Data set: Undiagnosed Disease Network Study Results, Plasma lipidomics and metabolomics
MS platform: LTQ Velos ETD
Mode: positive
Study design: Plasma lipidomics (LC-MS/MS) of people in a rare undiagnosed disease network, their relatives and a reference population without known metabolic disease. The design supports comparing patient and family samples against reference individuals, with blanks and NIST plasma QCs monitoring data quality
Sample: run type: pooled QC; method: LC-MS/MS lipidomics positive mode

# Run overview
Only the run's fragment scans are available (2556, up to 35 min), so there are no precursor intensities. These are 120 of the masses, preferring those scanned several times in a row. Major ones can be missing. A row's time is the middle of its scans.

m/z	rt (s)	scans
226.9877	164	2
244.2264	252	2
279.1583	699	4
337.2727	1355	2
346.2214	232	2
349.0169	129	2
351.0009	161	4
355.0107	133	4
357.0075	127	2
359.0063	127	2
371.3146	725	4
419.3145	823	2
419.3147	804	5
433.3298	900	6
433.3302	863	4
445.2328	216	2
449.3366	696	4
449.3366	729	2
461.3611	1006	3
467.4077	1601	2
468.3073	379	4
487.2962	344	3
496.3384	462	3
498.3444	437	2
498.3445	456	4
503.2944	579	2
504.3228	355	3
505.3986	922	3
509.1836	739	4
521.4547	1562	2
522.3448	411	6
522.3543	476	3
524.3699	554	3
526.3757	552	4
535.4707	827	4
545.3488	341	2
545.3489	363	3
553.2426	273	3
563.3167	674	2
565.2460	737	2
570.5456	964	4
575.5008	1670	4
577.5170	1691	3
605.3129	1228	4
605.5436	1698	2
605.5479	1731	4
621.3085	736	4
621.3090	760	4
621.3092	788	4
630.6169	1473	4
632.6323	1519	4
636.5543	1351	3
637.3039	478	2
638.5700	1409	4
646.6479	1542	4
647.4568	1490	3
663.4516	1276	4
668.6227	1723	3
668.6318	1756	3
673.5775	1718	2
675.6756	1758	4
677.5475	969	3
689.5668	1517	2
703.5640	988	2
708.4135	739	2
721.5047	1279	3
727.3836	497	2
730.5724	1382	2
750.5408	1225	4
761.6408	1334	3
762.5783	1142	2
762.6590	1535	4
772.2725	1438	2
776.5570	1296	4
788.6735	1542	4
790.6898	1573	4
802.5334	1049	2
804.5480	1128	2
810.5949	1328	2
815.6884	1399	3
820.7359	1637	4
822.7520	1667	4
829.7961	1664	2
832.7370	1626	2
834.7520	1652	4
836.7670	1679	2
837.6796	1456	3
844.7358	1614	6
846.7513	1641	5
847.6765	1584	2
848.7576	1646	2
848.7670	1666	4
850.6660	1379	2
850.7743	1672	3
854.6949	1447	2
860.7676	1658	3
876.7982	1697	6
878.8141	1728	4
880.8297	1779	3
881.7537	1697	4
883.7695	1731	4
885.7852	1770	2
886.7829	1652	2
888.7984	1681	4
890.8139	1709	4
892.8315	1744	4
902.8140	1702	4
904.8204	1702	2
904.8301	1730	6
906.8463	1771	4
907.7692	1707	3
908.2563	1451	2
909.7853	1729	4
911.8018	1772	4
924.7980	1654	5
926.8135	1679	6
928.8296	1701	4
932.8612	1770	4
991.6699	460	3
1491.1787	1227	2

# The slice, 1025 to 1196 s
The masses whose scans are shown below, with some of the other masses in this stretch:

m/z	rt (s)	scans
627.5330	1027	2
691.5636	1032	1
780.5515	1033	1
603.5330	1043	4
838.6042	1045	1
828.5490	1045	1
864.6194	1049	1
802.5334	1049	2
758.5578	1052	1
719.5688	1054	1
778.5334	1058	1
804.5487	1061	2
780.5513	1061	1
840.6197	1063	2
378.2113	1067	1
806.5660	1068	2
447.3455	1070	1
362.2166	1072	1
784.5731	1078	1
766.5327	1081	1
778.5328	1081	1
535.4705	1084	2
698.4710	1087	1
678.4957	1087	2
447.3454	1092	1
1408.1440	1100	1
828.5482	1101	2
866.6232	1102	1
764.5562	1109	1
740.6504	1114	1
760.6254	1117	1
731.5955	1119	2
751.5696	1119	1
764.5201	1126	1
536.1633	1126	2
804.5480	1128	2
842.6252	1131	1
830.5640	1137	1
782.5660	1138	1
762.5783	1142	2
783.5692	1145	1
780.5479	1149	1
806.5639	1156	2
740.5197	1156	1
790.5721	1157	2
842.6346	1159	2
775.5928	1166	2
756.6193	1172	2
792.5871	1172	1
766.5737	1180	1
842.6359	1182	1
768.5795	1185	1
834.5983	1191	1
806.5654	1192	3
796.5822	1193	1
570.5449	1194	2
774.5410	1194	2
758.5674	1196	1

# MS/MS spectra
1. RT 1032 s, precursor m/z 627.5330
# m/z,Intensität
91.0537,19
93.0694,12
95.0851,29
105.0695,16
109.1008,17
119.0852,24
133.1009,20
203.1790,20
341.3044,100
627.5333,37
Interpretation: Tentative composition C41H71O4+.
Peaks: 91.0537: C7H7+ | 93.0694: C7H9+ | 95.0851: C7H11+ | 105.0695: C8H9+ | 109.1008: C8H13+ | 119.0852: C9H11+ | 133.1009: C10H13+ | 203.1790: C15H23+ | 341.3044: C21H41O3+ | 627.5333: C41H71O4+ (precursor)

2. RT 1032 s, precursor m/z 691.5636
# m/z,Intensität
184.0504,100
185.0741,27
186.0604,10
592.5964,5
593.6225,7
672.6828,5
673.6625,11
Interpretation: Likely inorganic or metal-containing ion. This scan alone may not settle the call. Confidence 0.74.

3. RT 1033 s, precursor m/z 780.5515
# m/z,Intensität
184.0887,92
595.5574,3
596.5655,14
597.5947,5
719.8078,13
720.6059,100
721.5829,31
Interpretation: Tentative composition C44H79NO8P+. This scan alone may not settle the call.

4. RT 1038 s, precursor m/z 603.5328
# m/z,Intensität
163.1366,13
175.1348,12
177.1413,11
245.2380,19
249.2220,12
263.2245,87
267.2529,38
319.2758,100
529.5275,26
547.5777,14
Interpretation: Tentative composition C39H71O4+.

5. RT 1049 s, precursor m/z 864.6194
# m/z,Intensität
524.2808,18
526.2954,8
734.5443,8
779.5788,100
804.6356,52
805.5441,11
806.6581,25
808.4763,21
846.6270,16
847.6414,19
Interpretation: Tentative composition C46H90NO11S+. This scan alone may not settle the call.

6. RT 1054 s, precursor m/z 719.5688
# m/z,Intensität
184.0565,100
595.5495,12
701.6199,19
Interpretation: Tentative composition C39H80N2O7P+. This scan alone may not settle the call.

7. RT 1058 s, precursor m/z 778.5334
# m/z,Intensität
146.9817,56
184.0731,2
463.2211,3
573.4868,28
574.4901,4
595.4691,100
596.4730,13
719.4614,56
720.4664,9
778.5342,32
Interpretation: Tentative composition C42H78NNaO8P+. Confidence 0.51.
Peaks: 146.9817: C2H5NaO4P+ | 573.4868: C37H65O4+ | 719.4614: C39H69NaO8P+ | 778.5342: C42H78NNaO8P+ (precursor)

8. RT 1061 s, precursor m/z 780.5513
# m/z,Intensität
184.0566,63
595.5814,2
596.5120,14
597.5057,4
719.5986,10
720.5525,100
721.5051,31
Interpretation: Tentative composition C44H79NO8P+. This scan alone may not settle the call.

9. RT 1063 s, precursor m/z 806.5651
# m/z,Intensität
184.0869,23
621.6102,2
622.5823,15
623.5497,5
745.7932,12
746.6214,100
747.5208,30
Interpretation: Tentative composition C46H81NO8P+. Much of the strong signal is not assigned to this ion.

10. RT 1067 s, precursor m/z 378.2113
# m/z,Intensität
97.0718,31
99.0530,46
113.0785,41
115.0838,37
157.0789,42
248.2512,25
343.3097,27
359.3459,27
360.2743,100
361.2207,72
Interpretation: Tentative composition C17H32NO8+. This scan alone may not settle the call. Much of the strong signal is not assigned to this ion.

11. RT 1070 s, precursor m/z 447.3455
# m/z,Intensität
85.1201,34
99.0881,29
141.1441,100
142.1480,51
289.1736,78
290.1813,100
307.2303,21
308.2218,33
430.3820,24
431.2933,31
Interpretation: Tentative composition C28H47O4+. Much of the strong signal is not assigned to this ion.

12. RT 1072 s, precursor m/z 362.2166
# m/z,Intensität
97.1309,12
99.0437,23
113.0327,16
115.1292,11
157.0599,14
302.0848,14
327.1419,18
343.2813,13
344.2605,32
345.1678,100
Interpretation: Ion formula C17H32NO7+; adduct and structure open. This scan alone may not settle the call.

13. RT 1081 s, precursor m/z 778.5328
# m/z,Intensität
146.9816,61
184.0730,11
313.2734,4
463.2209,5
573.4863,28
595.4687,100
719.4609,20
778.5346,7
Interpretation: Tentative composition C42H78NNaO8P+. Confidence 0.51. Class: Glycerophospholipids.
Peaks: 146.9816: C2H5NaO4P+ | 313.2734: C19H37O3+ | 463.2209: C23H37NaO6P+ | 719.4609: C39H69NaO8P+ | 778.5346: C42H78NNaO8P+ (precursor)

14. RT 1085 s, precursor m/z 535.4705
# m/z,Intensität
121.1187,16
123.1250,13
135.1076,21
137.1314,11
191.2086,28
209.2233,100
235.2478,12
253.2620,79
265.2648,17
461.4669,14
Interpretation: Ion formula C34H63O4+; adduct and structure open. This scan alone may not settle the call.

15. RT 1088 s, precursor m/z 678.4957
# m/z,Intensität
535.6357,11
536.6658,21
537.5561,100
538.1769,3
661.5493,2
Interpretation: Likely inorganic or metal-containing ion. This scan alone may not settle the call. Confidence 0.71.

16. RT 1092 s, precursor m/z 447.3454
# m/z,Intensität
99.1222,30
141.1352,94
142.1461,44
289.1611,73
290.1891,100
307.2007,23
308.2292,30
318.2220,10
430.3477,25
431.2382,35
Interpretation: Tentative composition C28H47O4+. This scan alone may not settle the call. Much of the strong signal is not assigned to this ion.

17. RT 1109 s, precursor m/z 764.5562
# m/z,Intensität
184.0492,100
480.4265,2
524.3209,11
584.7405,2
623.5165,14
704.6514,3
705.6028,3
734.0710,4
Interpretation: Tentative composition C44H79NO7P+. This scan alone may not settle the call. Confidence 0.70.
Peaks: 623.5165: C38H72O4P+

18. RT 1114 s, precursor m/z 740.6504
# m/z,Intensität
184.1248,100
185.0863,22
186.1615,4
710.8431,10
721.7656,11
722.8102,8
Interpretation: Tentative formulas, best first: C48H86NO4+, score 0.10.

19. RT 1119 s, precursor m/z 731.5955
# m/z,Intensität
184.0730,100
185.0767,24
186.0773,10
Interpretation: A weak lead: SM 36:2;O2, C41H81N2O6P, [M+H]+. The selected precursor is its M+2 isotope peak. Confidence 0.56.

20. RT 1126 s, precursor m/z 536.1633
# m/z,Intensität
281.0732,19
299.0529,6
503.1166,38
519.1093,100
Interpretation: Likely siloxane background ion. This scan alone may not settle the call. Confidence 0.93.

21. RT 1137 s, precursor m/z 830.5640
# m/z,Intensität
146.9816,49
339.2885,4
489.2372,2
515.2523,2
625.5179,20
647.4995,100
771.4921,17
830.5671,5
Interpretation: Likely formula C46H82NO8P ([M+Na]+, ion C46H82NNaO8P+). Confidence 0.78. Class: Glycerophospholipids.
Peaks: 146.9816: C2H5NaO4P+ | 339.2885: C21H39O3+ | 771.4921: C43H73NaO8P+ | 830.5671: C46H82NNaO8P+ (precursor)

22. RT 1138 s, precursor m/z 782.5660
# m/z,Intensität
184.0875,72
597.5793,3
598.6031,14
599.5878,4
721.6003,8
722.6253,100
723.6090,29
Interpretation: Tentative composition C44H81NO8P+. This scan alone may not settle the call. Much of the strong signal is not assigned to this ion.

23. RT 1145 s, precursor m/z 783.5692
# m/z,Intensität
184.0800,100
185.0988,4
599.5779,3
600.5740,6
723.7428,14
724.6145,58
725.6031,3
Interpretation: Tentative composition C44H81NO8P+. The selected precursor is its M+1 isotope peak.

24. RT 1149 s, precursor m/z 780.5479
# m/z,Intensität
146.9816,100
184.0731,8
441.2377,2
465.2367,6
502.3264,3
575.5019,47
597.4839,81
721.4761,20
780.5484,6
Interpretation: Likely formula C42H80NO8P ([M+Na]+, ion C42H80NNaO8P+). Confidence 0.83. Class: Glycerophospholipids.
Peaks: 146.9816: C2H5NaO4P+ | 465.2367: C23H39NaO6P+ | 721.4761: C39H71NaO8P+ | 780.5484: C42H80NNaO8P+ (precursor)

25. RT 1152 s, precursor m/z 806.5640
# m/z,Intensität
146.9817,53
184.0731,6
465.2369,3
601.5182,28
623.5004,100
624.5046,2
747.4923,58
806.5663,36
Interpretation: Tentative composition C44H82NNaO8P+. Confidence 0.74.
Peaks: 146.9817: C2H5NaO4P+ | 601.5182: C39H69O4+ | 747.4923: C41H73NaO8P+ | 806.5663: C44H82NNaO8P+ (precursor)

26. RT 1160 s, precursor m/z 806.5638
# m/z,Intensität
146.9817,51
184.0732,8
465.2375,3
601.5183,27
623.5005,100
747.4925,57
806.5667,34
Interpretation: Probably PC 36:3, C44H82NO8P, as [M+Na]+. Confidence 0.84.
Peaks: 146.9817: C2H5NaO4P+ | 601.5183: C39H69O4+ | 747.4925: C41H73NaO8P+ | 806.5667: C44H82NNaO8P+ (precursor)

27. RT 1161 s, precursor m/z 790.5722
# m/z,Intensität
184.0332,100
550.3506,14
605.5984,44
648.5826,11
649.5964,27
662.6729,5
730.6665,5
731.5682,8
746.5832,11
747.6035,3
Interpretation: Tentative composition C46H81NO7P+. This scan alone may not settle the call. Much of the strong signal is not assigned to this ion.

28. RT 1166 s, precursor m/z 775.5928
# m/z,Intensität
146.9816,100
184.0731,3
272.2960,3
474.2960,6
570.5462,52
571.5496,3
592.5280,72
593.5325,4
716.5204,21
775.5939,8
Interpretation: Tentative composition C42H84N2O8P+. This scan alone may not settle the call. Confidence 0.76.
Peaks: 474.2960: C24H45NO6P+ | 570.5462: C35H72NO4+ | 592.5280: C37H70NO4+ | 716.5204: C39H75NO8P+ | 775.5939: C42H84N2O8P+ (precursor)

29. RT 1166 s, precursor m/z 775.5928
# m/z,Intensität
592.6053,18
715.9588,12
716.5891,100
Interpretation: Tentative composition C42H84N2O8P+. This scan alone may not settle the call.

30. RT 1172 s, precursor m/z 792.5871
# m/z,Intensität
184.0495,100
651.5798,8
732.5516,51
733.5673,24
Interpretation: Probably PC 38:4, C46H84NO8P, as [M+H-H2O]+. Confidence 0.77.

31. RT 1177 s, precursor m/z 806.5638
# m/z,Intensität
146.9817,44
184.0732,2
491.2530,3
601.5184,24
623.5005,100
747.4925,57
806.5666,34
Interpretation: Probably PC 36:3, C44H82NO8P, as [M+Na]+. Confidence 0.83.
Peaks: 146.9817: C2H5NaO4P+ | 601.5184: C39H69O4+ | 747.4925: C41H73NaO8P+ | 806.5666: C44H82NNaO8P+ (precursor)

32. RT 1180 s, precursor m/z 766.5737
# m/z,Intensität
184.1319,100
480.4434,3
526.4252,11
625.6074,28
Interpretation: Tentative composition C44H81NO7P+. This scan alone may not settle the call. Confidence 0.88.
Peaks: 184.1319: C10H18NO2+ | 526.4252: C34H56NO3+

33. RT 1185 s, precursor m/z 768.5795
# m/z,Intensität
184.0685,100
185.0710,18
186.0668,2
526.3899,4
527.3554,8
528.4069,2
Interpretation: Tentative composition C44H81NO7P+. The selected precursor is its M+2 isotope peak.

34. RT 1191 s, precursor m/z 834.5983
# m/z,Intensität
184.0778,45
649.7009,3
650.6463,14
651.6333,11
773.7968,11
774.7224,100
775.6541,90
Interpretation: Ion formula C48H85NO8P+; adduct and structure open. This scan alone may not settle the call. Much of the strong signal is not assigned to this ion.

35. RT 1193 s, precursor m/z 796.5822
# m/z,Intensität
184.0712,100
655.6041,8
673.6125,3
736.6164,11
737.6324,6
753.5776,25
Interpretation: Ion formula C45H83NO8P+; adduct and structure open. This scan alone may not settle the call.

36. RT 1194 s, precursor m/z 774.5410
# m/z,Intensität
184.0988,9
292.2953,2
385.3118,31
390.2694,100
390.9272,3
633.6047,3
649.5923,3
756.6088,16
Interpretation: Tentative composition C45H77NO7P+. This scan alone may not settle the call.

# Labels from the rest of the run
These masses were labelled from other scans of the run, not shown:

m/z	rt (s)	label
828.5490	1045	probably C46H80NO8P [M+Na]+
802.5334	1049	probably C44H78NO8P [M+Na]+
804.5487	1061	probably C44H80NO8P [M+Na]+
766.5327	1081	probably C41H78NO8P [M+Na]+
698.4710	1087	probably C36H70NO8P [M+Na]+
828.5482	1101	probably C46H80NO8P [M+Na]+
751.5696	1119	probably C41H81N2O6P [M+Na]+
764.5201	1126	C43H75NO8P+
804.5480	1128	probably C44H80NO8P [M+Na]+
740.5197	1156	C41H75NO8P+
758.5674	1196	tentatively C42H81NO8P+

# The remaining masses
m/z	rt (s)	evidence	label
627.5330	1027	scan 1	tentatively C41H71O4+
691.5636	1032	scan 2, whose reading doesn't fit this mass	not assigned
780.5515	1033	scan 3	tentatively C44H79NO8P+
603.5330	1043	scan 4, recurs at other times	tentatively C39H71O4+ (perhaps background, or a peak's tail)
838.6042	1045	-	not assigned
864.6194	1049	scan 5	tentatively C46H90NO11S+
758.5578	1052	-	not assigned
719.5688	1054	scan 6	tentatively C39H80N2O7P+
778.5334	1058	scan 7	tentatively C42H78NNaO8P+
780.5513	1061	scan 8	tentatively C44H79NO8P+
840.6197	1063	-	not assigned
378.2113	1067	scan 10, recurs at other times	tentatively C17H32NO8+ (the spectrum may be mixed) (perhaps background, or a peak's tail)
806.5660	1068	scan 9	tentatively C46H81NO8P+ (the spectrum may be mixed)
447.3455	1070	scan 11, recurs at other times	tentatively C28H47O4+ (the spectrum may be mixed) (perhaps background, or a peak's tail)
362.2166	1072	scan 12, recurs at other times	probably C17H32NO7+ (perhaps background, or a peak's tail)
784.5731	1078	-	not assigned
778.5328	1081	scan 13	tentatively C42H78NNaO8P+
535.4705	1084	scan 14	probably C34H63O4+
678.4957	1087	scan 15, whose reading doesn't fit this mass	not assigned
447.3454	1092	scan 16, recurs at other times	tentatively C28H47O4+ (the spectrum may be mixed) (perhaps background, or a peak's tail)
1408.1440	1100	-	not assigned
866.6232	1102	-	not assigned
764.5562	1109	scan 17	tentatively C44H79NO7P+
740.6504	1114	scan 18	not assigned
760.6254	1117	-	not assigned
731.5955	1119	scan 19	perhaps an isotope peak of C41H82N2O6P+
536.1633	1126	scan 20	probably a siloxane background ion
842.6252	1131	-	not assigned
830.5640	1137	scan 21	probably C46H82NO8P [M+Na]+
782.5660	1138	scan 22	tentatively C44H81NO8P+ (the spectrum may be mixed)
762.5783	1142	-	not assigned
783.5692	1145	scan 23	perhaps an isotope peak of C44H81NO8P+
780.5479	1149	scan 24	probably C42H80NO8P [M+Na]+
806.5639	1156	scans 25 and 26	likely PC 36:3, C44H82NO8P [M+Na]+
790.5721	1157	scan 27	tentatively C46H81NO7P+ (the spectrum may be mixed)
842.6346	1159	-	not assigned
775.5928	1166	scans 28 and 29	tentatively C42H84N2O8P+
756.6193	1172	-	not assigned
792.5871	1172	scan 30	likely PC 38:4, C46H84NO8P [M+H-H2O]+
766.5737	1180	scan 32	tentatively C44H81NO7P+
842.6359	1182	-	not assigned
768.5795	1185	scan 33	perhaps an isotope peak of C44H81NO7P+
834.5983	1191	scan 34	probably C48H85NO8P+ (the spectrum may be mixed)
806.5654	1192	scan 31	likely PC 36:3, C44H82NO8P [M+Na]+
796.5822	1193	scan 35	probably C45H83NO8P+
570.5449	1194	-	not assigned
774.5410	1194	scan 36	tentatively C45H77NO7P+